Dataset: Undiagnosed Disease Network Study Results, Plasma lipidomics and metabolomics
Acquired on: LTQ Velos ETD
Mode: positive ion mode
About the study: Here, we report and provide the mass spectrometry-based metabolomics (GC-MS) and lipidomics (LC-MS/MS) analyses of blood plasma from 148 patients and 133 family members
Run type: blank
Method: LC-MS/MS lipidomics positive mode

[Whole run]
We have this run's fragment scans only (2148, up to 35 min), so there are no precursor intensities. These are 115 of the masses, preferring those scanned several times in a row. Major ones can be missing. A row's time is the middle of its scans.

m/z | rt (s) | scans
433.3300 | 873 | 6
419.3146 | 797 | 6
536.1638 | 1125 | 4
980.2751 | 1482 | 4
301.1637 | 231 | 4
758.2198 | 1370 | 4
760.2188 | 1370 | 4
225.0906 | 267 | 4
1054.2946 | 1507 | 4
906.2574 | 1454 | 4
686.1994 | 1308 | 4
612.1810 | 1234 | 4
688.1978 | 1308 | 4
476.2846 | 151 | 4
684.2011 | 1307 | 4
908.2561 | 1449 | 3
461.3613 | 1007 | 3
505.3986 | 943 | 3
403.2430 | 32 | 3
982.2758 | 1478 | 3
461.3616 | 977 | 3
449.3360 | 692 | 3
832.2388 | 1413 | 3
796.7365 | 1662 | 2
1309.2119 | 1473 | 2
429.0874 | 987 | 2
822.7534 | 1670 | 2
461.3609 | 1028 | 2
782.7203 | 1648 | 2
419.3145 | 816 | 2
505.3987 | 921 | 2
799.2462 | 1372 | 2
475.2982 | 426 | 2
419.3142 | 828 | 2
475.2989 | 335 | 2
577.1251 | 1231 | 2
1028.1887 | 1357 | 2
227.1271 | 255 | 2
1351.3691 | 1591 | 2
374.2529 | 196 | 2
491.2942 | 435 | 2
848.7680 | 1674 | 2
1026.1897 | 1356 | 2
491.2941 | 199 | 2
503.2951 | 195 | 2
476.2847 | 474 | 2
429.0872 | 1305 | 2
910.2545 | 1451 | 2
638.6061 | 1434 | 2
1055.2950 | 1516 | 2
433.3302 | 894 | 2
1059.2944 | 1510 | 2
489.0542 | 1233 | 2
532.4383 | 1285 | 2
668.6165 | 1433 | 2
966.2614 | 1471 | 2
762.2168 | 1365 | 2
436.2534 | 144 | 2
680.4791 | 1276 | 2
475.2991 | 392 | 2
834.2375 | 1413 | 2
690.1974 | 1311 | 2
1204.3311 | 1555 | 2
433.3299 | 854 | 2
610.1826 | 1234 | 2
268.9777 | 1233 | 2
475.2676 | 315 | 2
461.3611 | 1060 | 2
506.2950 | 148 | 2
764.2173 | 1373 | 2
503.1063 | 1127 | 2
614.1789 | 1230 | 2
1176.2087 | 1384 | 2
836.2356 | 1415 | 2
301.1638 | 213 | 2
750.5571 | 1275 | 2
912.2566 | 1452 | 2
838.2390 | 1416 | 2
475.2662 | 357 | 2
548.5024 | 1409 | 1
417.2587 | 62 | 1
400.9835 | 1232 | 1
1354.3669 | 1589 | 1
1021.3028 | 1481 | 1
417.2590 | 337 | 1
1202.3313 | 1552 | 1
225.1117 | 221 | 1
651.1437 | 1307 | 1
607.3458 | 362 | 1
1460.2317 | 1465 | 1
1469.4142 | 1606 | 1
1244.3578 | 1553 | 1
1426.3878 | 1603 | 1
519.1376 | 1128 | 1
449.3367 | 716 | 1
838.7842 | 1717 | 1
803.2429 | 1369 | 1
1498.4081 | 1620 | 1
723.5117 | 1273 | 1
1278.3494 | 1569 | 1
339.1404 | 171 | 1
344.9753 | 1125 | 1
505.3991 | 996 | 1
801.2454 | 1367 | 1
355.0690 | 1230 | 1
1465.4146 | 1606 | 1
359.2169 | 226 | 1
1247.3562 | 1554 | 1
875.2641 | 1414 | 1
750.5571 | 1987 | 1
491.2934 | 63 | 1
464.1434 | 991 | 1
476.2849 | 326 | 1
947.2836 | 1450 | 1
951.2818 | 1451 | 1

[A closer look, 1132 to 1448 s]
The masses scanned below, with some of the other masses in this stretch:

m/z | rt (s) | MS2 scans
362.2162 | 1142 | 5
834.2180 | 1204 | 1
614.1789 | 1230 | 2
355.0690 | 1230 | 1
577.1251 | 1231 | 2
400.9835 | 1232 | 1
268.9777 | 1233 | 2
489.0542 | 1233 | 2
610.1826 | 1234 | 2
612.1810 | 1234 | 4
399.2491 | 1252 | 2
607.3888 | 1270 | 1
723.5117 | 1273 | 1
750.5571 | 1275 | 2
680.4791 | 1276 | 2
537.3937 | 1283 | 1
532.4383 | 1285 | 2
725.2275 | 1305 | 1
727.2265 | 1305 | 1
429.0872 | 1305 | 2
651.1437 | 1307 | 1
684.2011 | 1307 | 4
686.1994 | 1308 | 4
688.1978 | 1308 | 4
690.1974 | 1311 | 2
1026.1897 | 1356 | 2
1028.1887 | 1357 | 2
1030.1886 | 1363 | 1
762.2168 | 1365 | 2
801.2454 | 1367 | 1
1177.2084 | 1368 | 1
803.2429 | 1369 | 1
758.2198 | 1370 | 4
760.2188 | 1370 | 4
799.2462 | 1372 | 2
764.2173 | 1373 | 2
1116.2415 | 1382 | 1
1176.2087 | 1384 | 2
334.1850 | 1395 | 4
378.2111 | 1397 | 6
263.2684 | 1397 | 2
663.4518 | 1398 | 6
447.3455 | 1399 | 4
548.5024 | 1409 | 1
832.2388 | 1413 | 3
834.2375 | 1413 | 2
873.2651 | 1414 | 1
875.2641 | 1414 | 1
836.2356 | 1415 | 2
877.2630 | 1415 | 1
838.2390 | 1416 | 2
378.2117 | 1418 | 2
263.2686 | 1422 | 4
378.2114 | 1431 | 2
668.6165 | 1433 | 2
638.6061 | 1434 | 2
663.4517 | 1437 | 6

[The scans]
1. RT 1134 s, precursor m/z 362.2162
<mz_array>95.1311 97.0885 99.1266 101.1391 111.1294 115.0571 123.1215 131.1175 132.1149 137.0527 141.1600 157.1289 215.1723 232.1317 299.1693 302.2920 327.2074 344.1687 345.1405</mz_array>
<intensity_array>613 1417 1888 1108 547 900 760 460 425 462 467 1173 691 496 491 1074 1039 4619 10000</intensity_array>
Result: Composition C17H32NO7+; not identified further. A better scan would help confirm this.

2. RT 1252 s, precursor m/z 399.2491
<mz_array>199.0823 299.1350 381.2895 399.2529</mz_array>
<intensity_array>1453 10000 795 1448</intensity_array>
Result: Composition C18H40O7P+; not identified further. A better scan would help confirm this. Much of the strong signal is not assigned to this ion.

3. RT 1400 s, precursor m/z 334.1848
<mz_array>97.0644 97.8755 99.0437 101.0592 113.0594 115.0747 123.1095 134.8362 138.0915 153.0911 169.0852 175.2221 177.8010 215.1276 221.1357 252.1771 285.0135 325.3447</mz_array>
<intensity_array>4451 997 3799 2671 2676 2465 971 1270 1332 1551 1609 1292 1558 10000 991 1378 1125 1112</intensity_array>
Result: Ranked ion formulas (unconfirmed): C15H28NO7+, score 0.49. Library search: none.

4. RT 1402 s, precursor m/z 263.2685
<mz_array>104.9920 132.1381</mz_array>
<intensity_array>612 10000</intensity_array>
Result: Tentative composition C14H35N2O2+. Estimated probability 0.74.
Peak formulas, by exact mass:
  m/z 132.1381 C7H18NO+ (C7H17NO lost)

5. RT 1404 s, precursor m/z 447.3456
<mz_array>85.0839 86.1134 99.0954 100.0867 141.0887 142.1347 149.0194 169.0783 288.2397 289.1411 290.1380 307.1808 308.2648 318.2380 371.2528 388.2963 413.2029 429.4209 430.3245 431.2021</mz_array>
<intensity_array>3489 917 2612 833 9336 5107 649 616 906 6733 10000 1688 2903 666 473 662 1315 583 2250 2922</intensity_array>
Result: Tentative composition C28H47O4+. A better scan would help confirm this. Much of the strong signal is not assigned to this ion.

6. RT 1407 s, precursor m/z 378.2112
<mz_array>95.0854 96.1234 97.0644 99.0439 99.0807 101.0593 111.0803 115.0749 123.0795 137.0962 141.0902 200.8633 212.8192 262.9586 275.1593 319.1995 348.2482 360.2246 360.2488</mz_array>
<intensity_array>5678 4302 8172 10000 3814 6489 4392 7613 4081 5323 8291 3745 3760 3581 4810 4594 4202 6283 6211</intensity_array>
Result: Tentative composition C17H32NO8+. A better scan would help confirm this. Estimated probability 0.78.
Peak formulas, by exact mass:
  m/z 95.0854 C7H11+
  m/z 97.0644 C6H9O+
  m/z 99.0439 C5H7O2+
  m/z 99.0807 C6H11O+
  m/z 101.0593 C5H9O2+
  m/z 111.0803 C7H11O+
  m/z 115.0749 C6H11O2+
  m/z 123.0795 C8H11O+
  m/z 137.0962 C9H13O+
  m/z 141.0902 C8H13O2+

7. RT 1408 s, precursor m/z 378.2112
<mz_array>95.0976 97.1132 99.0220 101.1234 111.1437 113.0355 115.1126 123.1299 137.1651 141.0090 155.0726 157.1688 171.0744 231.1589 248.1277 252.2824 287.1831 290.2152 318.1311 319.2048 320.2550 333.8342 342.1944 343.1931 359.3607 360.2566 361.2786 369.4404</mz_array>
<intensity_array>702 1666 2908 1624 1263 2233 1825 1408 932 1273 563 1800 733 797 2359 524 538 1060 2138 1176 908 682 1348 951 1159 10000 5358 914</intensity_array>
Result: Tentative composition C17H32NO8+. A better scan would help confirm this.

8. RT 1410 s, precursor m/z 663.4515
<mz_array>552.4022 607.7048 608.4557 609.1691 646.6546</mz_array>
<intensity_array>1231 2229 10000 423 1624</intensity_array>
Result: Composition C42H64O4P+; not identified further. A better scan would help confirm this. Much of the strong signal is not assigned to this ion.

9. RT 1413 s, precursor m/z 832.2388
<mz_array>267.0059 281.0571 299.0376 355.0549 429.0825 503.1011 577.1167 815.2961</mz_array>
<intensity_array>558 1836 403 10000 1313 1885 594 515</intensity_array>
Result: Likely siloxane background ion. A better scan would help confirm this. Estimated probability 0.93.

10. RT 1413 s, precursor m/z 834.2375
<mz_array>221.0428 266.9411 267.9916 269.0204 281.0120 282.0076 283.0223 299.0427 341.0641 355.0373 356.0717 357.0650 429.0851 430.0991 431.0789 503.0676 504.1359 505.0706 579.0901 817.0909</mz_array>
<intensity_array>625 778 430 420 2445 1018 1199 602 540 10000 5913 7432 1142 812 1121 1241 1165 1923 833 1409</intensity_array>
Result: Likely siloxane background ion. A better scan would help confirm this. Estimated probability 0.93.

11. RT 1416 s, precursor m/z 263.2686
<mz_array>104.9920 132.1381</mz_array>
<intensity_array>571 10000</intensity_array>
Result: Tentative composition C14H35N2O2+. Estimated probability 0.74.
Peak formulas, by exact mass:
  m/z 132.1381 C7H18NO+ (C7H17NO lost)

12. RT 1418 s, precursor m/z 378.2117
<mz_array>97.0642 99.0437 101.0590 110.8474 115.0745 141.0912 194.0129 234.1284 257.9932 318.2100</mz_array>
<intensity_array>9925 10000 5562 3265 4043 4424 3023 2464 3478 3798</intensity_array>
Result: Tentative composition C17H32NO8+. A better scan would help confirm this. Estimated probability 0.73.
Peak formulas, by exact mass:
  m/z 97.0642 C6H9O+
  m/z 99.0437 C5H7O2+
  m/z 101.0590 C5H9O2+
  m/z 115.0745 C6H11O2+
  m/z 141.0912 C8H13O2+

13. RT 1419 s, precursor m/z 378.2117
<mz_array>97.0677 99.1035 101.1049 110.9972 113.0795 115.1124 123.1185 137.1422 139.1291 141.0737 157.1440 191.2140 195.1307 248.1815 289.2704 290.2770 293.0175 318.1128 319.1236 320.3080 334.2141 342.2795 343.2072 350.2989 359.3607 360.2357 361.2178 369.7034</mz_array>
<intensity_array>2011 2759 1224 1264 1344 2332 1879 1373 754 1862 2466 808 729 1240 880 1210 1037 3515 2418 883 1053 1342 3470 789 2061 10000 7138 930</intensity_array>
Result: Tentative composition C17H32NO8+. A better scan would help confirm this.

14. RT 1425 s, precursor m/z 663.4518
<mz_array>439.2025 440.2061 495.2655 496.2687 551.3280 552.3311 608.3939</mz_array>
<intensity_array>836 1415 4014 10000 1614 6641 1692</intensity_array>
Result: [M+H]+ of C42H63O4P, probably Tris(2,4-di-tert-butylphenyl)phosphate, CC(C)(C)c1ccc(OP(=O)(Oc2ccc(C(C)(C)C)cc2C(C)(C)C)Oc2ccc(C(C)(C)C)cc2C(C)(C)C)c(C(C)(C)C)c1.

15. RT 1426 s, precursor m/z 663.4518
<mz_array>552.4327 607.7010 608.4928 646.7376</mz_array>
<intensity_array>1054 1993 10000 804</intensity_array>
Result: Composition C42H64O4P+; not identified further. A better scan would help confirm this. Much of the strong signal is not assigned to this ion.

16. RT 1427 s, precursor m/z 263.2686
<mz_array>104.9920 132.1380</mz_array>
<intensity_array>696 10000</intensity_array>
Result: Tentative composition C14H35N2O2+. Estimated probability 0.74.
Peak formulas, by exact mass:
  m/z 132.1380 C7H18NO+ (C7H17NO lost)

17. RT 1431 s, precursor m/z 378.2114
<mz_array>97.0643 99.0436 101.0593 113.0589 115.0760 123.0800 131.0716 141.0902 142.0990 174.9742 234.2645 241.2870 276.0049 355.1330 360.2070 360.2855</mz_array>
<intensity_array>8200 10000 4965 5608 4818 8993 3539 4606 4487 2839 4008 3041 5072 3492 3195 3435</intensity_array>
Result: Tentative composition C17H32NO8+. A better scan would help confirm this. Estimated probability 0.74.
Peak formulas, by exact mass:
  m/z 97.0643 C6H9O+
  m/z 99.0436 C5H7O2+
  m/z 101.0593 C5H9O2+
  m/z 113.0589 C6H9O2+
  m/z 115.0760 C6H11O2+
  m/z 123.0800 C8H11O+
  m/z 141.0902 C8H13O2+

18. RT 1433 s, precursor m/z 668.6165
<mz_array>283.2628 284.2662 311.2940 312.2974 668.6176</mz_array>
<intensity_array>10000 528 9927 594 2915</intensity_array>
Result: Tentative composition C41H82NO5+.
Peak formulas, by exact mass:
  m/z 283.2628 C18H35O2+
  m/z 311.2940 C20H39O2+
  m/z 668.6176 precursor

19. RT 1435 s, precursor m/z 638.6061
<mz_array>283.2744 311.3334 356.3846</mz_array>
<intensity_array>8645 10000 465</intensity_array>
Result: Tentative composition C40H80NO4+. A better scan would help confirm this.

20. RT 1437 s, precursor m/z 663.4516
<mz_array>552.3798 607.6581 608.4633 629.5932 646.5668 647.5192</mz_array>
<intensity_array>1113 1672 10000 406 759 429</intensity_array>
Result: Composition C42H64O4P+; not identified further. A better scan would help confirm this. Much of the strong signal is not assigned to this ion.

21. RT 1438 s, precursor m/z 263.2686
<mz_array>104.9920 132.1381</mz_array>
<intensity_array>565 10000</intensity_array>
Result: Tentative composition C14H35N2O2+. Estimated probability 0.74.
Peak formulas, by exact mass:
  m/z 132.1381 C7H18NO+ (C7H17NO lost)

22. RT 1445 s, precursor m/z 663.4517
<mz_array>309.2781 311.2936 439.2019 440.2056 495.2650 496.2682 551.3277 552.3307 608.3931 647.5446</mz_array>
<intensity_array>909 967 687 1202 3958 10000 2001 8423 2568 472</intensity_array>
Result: [M+H]+ of C42H63O4P, probably Tris(2,4-di-tert-butylphenyl)phosphate, CC(C)(C)c1ccc(OP(=O)(Oc2ccc(C(C)(C)C)cc2C(C)(C)C)Oc2ccc(C(C)(C)C)cc2C(C)(C)C)c(C(C)(C)C)c1. Much of the strong signal is not assigned to this ion.

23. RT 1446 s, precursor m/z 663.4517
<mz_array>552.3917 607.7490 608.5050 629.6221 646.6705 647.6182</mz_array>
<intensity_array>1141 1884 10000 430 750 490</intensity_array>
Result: Composition C42H64O4P+; not identified further. A better scan would help confirm this. Much of the strong signal is not assigned to this ion.

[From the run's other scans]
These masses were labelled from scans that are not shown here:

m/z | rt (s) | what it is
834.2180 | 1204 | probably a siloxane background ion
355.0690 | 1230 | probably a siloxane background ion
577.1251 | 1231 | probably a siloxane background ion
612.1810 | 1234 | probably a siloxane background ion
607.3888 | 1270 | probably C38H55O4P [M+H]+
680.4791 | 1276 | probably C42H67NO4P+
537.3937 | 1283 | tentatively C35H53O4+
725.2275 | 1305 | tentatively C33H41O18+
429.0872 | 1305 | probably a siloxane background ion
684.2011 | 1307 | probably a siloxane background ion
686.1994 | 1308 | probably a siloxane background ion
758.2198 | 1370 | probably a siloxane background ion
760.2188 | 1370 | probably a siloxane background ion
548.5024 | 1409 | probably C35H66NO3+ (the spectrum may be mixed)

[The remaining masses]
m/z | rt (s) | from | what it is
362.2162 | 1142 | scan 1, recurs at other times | probably C17H32NO7+ (perhaps background, or a peak's tail)
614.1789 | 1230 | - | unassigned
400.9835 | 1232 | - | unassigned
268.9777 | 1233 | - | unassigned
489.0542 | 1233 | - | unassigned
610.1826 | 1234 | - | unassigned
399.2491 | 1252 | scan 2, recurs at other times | probably C18H40O7P+ (the spectrum may be mixed) (perhaps background, or a peak's tail)
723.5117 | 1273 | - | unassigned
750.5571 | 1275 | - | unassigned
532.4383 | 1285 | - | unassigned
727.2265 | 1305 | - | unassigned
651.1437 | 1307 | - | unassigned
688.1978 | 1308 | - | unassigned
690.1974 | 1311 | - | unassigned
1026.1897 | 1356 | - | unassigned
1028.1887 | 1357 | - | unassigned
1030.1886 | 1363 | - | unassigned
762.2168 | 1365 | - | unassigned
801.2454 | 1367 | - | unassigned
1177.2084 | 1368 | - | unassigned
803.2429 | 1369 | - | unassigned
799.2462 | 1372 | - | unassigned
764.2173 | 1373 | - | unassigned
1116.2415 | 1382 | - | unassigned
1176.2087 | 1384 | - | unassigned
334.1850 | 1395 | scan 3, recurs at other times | unassigned (perhaps background, or a peak's tail)
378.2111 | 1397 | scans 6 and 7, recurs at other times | tentatively C17H32NO8+ (perhaps background, or a peak's tail)
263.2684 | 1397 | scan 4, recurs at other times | tentatively C14H35N2O2+ (perhaps background, or a peak's tail)
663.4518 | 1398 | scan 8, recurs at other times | probably C42H64O4P+ (the spectrum may be mixed) (perhaps background, or a peak's tail)
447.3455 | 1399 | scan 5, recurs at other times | tentatively C28H47O4+ (the spectrum may be mixed) (perhaps background, or a peak's tail)
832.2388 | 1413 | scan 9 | probably a siloxane background ion
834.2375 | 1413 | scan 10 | probably a siloxane background ion
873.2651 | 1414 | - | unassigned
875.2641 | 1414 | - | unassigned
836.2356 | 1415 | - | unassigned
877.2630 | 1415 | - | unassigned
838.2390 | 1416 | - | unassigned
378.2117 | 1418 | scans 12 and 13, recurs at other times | tentatively C17H32NO8+ (perhaps background, or a peak's tail)
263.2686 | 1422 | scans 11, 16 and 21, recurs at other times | tentatively C14H35N2O2+ (perhaps background, or a peak's tail)
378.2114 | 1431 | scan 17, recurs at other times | tentatively C17H32NO8+ (perhaps background, or a peak's tail)
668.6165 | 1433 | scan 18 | tentatively C41H82NO5+
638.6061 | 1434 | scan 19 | tentatively C40H80NO4+
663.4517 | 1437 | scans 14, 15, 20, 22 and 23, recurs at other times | likely Tris(2,4-di-tert-butylphenyl)phosphate, C42H63O4P [M+H]+, usually a lab contaminant (perhaps background, or a peak's tail)